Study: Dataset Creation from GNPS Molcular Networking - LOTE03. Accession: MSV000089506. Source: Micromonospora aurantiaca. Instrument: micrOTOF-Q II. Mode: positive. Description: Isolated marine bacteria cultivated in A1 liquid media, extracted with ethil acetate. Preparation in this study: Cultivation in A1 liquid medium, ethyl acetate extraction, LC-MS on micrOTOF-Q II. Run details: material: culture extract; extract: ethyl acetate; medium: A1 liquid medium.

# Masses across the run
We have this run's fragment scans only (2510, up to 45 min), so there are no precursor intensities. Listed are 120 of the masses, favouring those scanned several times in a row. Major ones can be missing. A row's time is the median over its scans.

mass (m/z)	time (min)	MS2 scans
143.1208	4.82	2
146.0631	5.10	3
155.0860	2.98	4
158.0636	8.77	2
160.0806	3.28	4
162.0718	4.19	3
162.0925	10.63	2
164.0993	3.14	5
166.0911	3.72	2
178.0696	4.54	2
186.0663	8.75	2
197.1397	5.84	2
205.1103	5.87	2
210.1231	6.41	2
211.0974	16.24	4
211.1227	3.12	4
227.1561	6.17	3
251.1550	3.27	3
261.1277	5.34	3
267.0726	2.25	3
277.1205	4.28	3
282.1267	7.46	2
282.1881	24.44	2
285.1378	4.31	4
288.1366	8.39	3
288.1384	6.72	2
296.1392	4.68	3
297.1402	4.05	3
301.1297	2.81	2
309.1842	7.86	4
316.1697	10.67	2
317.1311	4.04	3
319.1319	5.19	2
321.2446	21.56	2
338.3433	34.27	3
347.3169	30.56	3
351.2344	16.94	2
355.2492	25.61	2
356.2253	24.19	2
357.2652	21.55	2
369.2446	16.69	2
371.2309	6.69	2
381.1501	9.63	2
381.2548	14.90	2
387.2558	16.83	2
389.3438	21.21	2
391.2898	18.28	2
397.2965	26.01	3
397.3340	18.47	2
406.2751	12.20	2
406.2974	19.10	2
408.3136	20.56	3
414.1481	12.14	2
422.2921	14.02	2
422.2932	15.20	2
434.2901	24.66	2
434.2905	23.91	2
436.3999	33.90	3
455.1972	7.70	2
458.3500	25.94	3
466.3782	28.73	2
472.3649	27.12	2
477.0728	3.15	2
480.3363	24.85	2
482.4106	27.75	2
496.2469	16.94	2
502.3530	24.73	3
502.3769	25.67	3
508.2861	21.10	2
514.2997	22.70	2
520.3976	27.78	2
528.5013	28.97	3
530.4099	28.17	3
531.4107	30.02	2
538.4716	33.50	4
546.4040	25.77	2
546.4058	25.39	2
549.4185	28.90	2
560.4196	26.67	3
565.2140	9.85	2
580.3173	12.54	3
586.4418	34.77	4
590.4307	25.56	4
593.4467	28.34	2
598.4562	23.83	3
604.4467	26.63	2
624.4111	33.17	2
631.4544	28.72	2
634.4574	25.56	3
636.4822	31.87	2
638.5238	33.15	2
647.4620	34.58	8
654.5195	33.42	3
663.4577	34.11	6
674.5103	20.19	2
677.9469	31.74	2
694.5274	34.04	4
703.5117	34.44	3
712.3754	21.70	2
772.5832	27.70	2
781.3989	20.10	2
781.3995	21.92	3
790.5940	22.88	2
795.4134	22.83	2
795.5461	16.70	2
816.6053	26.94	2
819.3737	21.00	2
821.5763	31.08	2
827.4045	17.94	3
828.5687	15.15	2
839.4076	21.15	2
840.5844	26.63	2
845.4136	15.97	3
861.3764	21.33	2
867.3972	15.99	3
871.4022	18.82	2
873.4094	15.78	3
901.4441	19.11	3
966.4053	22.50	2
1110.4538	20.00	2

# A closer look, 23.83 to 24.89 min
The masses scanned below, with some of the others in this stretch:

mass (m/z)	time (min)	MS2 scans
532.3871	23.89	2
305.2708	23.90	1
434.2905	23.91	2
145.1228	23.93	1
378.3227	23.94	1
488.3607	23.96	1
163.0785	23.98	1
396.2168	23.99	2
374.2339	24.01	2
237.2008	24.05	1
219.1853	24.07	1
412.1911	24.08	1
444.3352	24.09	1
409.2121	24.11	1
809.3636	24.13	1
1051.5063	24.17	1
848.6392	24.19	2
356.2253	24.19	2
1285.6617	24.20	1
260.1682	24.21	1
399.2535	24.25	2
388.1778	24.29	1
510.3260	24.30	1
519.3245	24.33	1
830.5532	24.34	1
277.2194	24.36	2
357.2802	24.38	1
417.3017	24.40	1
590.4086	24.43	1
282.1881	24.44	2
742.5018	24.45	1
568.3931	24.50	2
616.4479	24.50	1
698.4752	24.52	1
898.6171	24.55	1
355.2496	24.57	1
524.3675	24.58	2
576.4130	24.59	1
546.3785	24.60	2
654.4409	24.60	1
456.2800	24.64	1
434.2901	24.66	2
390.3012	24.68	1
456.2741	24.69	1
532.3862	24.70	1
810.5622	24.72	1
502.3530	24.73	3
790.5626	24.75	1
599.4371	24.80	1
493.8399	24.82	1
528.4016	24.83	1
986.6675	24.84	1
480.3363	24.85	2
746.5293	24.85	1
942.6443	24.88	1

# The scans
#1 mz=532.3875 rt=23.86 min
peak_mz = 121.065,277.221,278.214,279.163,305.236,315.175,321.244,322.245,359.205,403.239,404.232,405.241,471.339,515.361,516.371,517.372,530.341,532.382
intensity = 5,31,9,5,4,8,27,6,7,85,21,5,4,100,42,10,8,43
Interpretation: Ion formula C28H54NO8+; adduct and structure open. Estimated probability 0.91.
Annotated peaks:
532.382 C28H54NO8+ (precursor)
515.361 C28H51O8+ loss of NH3
404.232 C19H34NO8+
359.205 C18H31O7+
278.214 C17H28NO2+
121.065 C8H9O+

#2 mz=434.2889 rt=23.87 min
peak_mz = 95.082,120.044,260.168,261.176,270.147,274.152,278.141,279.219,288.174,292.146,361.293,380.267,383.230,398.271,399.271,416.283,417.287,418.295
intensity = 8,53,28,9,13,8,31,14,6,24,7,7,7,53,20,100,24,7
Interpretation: Ion formula probably C25H40NO5+. A better scan would help confirm this. Estimated probability 0.73.
Annotated peaks:
416.283 C25H38NO4+ loss of H2O
398.271 C25H36NO3+ loss of 2 H2O
278.141 C15H20NO4+
120.044 C7H6NO+
Ranked candidates for C25H39NO5 [M+H]+:
aspochalasin K, COC1C(O)CCC(C)=CC2C=C(C)C(C)C3C(CC(C)C)NC(=O)C23C(=O)CC1O (0.12)
19-hydroxyl-19,20-dihydrophomacin C, CC1=CC2C=C(C)C(C)C3C(CC(C)C)NC(=O)C23C(=O)CC(O)C(O)CC(CO)C1 (0.06)
not listed (0.82)

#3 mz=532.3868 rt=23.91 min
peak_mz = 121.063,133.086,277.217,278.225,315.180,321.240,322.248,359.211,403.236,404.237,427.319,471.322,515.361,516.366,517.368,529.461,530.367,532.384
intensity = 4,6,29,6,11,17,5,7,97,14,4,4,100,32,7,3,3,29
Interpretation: [M+NH4]+ of C28H50O8; best candidate, uncertain: CC(C)(C)CC(C)(C)c1ccc(OCCOCCOCCOCCOCCOCCOCCO)cc1. Estimated probability 0.63.
Annotated peaks:
532.384 C28H54NO8+ (precursor)
515.361 C28H51O8+ loss of NH3
403.236 C20H35O8+
359.211 C18H31O7+
315.180 C16H27O6+
277.217 C18H29O2+
Ranked candidates for C28H50O8 [M+NH4]+:
CC(C)(C)CC(C)(C)c1ccc(OCCOCCOCCOCCOCCOCCOCCO)cc1 (0.63)
CCCCCC(C)(C)c1ccc(OCCOCCOCCOCCOCCOCCOCCO)cc1 (0.03)
not listed (0.34)

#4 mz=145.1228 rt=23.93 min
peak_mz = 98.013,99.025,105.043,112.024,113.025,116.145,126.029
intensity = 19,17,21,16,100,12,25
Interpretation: Ion C8H17O2+, likely [M+H]+ of C8H16O2; structure open. Some main peaks are unassigned, so the spectrum may be mixed.

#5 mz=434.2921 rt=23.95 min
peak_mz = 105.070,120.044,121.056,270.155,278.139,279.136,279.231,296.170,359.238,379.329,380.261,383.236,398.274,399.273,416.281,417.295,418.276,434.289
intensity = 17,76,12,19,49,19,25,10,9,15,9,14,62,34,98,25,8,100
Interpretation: Ion formula probably C25H40NO5+. Estimated probability 0.83.
Annotated peaks:
434.289 C25H40NO5+ (precursor)
416.281 C25H38NO4+ loss of H2O
398.274 C25H36NO3+ loss of 2 H2O
380.261 C25H34NO2+ loss of 3 H2O
279.231 C18H31O2+
278.139 C15H20NO4+
120.044 C7H6NO+
105.070 C8H9+
Ranked candidates for C25H39NO5 [M+H]+:
aspochalasin K, COC1C(O)CCC(C)=CC2C=C(C)C(C)C3C(CC(C)C)NC(=O)C23C(=O)CC1O (0.19)
19-hydroxyl-19,20-dihydrophomacin C, CC1=CC2C=C(C)C(C)C3C(CC(C)C)NC(=O)C23C(=O)CC(O)C(O)CC(CO)C1 (0.09)
not listed (0.72)

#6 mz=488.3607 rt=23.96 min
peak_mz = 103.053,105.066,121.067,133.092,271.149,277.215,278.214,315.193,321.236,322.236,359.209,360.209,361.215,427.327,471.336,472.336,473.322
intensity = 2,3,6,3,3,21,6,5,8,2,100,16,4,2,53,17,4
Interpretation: [M+NH4]+ of C26H46O7; best candidate, uncertain: CC(C)(C)CC(C)(C)c1ccc(OCCOCCOCCOCCOCCOCCO)cc1. A better scan would help confirm this. Estimated probability 0.68.
Annotated peaks:
471.336 C26H47O7+ loss of NH3
359.209 C18H31O7+
Ranked candidates for C26H46O7 [M+NH4]+:
CC(C)(C)CC(C)(C)c1ccc(OCCOCCOCCOCCOCCOCCO)cc1 (0.68)
not listed (0.32)

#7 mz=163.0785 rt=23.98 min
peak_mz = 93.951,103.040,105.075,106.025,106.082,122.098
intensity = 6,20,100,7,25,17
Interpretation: Formula candidates: C7H15O2S+ 0.09.

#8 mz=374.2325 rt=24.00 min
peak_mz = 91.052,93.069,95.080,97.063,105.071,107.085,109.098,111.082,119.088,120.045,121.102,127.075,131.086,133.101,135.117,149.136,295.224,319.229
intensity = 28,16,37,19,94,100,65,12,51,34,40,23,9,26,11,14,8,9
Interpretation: By mass alone: 121.102 C9H13+.

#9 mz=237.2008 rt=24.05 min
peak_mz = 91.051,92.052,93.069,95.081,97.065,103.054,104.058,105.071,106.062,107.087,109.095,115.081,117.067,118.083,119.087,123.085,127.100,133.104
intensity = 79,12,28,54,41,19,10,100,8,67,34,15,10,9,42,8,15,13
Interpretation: By mass alone: 107.087 C8H11+.

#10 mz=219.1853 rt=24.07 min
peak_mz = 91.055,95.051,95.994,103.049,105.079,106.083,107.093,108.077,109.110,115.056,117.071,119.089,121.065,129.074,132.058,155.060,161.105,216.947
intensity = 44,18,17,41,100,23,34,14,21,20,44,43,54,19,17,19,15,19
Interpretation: No confident match or formula.

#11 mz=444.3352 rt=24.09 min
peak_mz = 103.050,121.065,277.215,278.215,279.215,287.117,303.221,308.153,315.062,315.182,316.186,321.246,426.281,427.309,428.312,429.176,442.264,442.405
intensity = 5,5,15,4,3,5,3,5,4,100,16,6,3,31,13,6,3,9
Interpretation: [M+NH4]+ of C24H42O6, probably CC(C)(C)CC(C)(C)c1ccc(OCCOCCOCCOCCOCCO)cc1. Estimated probability 0.70.
Annotated peaks:
427.309 C24H43O6+ loss of NH3
315.182 C16H27O6+ (piece *c1ccc(OCCOCCOCCOCCOCCO)cc1)
121.065 C8H9O+
Ranked candidates for C24H42O6 [M+NH4]+:
CC(C)(C)CC(C)(C)c1ccc(OCCOCCOCCOCCOCCO)cc1 (0.70)
not listed (0.30)

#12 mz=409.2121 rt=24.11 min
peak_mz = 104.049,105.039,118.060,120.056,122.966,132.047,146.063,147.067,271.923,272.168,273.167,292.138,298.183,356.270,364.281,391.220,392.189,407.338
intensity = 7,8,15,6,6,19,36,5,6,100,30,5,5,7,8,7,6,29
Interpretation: Formula candidates: C16H33N4O6S+ 0.10.

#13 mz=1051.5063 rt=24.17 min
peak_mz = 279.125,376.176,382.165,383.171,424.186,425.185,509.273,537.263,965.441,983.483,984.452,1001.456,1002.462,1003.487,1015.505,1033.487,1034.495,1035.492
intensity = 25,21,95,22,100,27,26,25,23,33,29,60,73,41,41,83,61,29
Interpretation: Mass differences fit H2O to 1033.487.

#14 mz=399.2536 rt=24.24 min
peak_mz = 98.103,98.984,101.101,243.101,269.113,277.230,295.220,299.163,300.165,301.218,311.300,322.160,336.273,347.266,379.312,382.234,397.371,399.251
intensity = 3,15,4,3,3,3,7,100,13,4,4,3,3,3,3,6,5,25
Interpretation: Tentatively Tri(butoxyethyl)phosphate, CCCCOCCOP(=O)(OCCOCCCC)OCCOCCCC or a related isomer (C18H39O7P, [M+H]+). Estimated probability 0.58. Likely class: Organic phosphoric acids and derivatives.
Annotated peaks:
399.251 C18H40O7P+ (precursor)
299.163 C12H28O6P+
98.984 H4O4P+

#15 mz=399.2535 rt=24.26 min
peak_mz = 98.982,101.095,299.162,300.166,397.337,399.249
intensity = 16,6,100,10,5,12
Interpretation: [M+H]+ of C18H39O7P; best candidate, uncertain: Tri(butoxyethyl)phosphate, CCCCOCCOP(=O)(OCCOCCCC)OCCOCCCC. Estimated probability 0.58. Likely class: Organic phosphoric acids and derivatives.
Annotated peaks:
399.249 C18H40O7P+ (precursor)
299.162 C12H28O6P+
101.095 C6H13O+
Ranked candidates for C18H39O7P [M+H]+:
Tri(butoxyethyl)phosphate, CCCCOCCOP(=O)(OCCOCCCC)OCCOCCCC (0.65)
tris(pentoxymethyl) phosphate, CCCCCOCOP(=O)(OCOCCCCC)OCOCCCCC (0.03)
not listed (0.32)

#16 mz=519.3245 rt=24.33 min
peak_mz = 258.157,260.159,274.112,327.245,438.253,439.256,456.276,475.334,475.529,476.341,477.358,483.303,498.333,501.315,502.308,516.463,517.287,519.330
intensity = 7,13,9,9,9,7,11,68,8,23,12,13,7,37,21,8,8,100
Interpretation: Mass differences fit H2O to 501.315, 2 H2O to 483.303, CO2 to 475.334.

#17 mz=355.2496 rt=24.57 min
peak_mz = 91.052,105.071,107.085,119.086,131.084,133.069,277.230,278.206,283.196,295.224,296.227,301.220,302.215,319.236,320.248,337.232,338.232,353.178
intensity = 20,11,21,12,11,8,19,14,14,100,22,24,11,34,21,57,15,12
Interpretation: Ion formula probably C20H35O5+. Estimated probability 0.67.
Annotated peaks:
301.220 C20H29O2+ loss of 3 H2O
295.224 C18H31O3+ loss of C2H4O2
131.084 C10H11+
119.086 C9H11+
107.085 C8H11+
105.071 C8H9+
91.052 C7H7+

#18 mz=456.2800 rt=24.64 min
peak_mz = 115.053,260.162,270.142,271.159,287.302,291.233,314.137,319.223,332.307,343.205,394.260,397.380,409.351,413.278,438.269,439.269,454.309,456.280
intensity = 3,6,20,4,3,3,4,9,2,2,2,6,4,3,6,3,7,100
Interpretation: Mass differences fit H2O to 438.269.

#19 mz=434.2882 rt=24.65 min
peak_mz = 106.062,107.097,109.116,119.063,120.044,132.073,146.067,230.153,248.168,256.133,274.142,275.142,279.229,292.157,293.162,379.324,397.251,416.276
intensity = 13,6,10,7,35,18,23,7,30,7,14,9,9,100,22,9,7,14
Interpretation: Ion formula probably C25H40NO5+. A better scan would help confirm this. Estimated probability 0.79.
Annotated peaks:
416.276 C25H38NO4+ loss of H2O
292.157 C16H22NO4+
274.142 C16H20NO3+
230.153 C15H20NO+
120.044 C7H6NO+

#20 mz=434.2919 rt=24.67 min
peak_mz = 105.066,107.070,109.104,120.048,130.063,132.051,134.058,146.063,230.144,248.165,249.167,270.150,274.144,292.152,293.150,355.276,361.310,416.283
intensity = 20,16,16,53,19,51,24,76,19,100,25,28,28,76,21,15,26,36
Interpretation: Ion formula probably C25H40NO5+.

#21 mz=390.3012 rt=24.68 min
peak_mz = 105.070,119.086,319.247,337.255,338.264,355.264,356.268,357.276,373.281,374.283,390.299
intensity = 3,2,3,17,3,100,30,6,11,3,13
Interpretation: Ion formula probably C24H40NO3+. Estimated probability 0.79. Likely class: Steroids and steroid derivatives.
Annotated peaks:
390.299 C24H40NO3+ (precursor)
355.264 C24H35O2+ loss of H2O + NH3
337.255 C24H33O+ loss of 2 H2O + NH3

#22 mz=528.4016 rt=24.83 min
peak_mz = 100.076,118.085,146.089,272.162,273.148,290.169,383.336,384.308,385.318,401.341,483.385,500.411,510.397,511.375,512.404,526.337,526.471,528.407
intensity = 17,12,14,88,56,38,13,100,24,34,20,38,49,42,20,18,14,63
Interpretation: Mass differences fit NH3 to 511.375. By mass alone: 118.085 C5H12NO2+. Formula candidates: C28H54N3O6+ 0.45; C33H54NO4+ 0.09.

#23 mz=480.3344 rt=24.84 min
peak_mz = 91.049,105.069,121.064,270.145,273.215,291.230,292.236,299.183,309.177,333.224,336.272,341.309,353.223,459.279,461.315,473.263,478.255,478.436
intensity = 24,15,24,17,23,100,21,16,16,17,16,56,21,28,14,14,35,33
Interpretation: Ion formula probably C27H46NO6+. The call may need more than this one scan. Estimated probability 0.53.
Annotated peaks:
299.183 C16H27O5+
291.230 C19H31O2+
121.064 C8H9O+
105.069 C8H9+

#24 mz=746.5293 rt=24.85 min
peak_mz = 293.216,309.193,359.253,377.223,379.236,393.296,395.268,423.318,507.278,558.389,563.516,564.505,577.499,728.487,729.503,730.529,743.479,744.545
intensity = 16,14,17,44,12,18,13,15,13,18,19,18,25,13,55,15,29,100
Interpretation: Mass differences fit NH3 to 729.503.

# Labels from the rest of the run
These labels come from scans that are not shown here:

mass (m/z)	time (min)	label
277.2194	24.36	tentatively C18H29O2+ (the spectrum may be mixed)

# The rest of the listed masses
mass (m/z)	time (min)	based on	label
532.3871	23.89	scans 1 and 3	tentatively CC(C)(C)CC(C)(C)c1ccc(OCCOCCOCCOCCOCCOCCOCCO)cc1, C28H50O8 [M+NH4]+, usually a lab contaminant
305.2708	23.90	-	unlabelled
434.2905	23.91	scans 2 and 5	tentatively C25H40NO5+
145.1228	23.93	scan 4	probably C8H16O2 [M+H]+ (the spectrum may be mixed)
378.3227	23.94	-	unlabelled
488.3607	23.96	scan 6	tentatively CC(C)(C)CC(C)(C)c1ccc(OCCOCCOCCOCCOCCOCCO)cc1, C26H46O7 [M+NH4]+, usually a lab contaminant
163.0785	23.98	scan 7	unlabelled
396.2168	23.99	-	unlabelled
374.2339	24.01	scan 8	unlabelled
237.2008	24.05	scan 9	unlabelled
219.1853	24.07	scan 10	unlabelled
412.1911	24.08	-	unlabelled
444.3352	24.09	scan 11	likely CC(C)(C)CC(C)(C)c1ccc(OCCOCCOCCOCCOCCO)cc1, C24H42O6 [M+NH4]+, usually a lab contaminant
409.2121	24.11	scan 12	unlabelled
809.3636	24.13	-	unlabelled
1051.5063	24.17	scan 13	unlabelled
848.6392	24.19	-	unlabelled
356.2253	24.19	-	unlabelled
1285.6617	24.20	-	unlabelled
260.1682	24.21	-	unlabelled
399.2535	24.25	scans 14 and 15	tentatively Tri(butoxyethyl)phosphate or an isomer, C18H39O7P [M+H]+, usually a lab contaminant
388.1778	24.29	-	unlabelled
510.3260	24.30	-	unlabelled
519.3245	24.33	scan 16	unlabelled
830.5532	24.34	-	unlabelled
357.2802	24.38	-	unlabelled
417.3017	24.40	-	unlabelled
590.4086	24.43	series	probably an ethoxylated polymer, one of a series 44.026 Da apart in neutral mass
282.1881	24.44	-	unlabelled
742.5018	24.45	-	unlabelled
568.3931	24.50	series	probably an ethoxylated polymer, one of a series 44.026 Da apart in neutral mass
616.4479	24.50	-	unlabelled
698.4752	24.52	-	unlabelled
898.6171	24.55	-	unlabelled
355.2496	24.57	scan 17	tentatively C20H35O5+
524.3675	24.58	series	probably an ethoxylated polymer, one of a series 44.026 Da apart in neutral mass
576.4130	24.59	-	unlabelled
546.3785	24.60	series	probably an ethoxylated polymer, one of a series 44.026 Da apart in neutral mass
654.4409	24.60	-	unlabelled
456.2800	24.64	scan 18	unlabelled
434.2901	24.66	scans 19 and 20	tentatively C25H40NO5+
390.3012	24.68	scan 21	tentatively C24H40NO3+
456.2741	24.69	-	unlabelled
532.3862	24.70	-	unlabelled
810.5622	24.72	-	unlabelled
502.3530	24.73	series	probably an ethoxylated polymer, one of a series 44.026 Da apart in neutral mass
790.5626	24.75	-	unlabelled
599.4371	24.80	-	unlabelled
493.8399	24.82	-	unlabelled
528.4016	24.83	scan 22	unlabelled
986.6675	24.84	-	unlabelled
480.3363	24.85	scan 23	tentatively C27H46NO6+, in a PEG-type series, so probably a contaminant
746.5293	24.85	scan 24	unlabelled
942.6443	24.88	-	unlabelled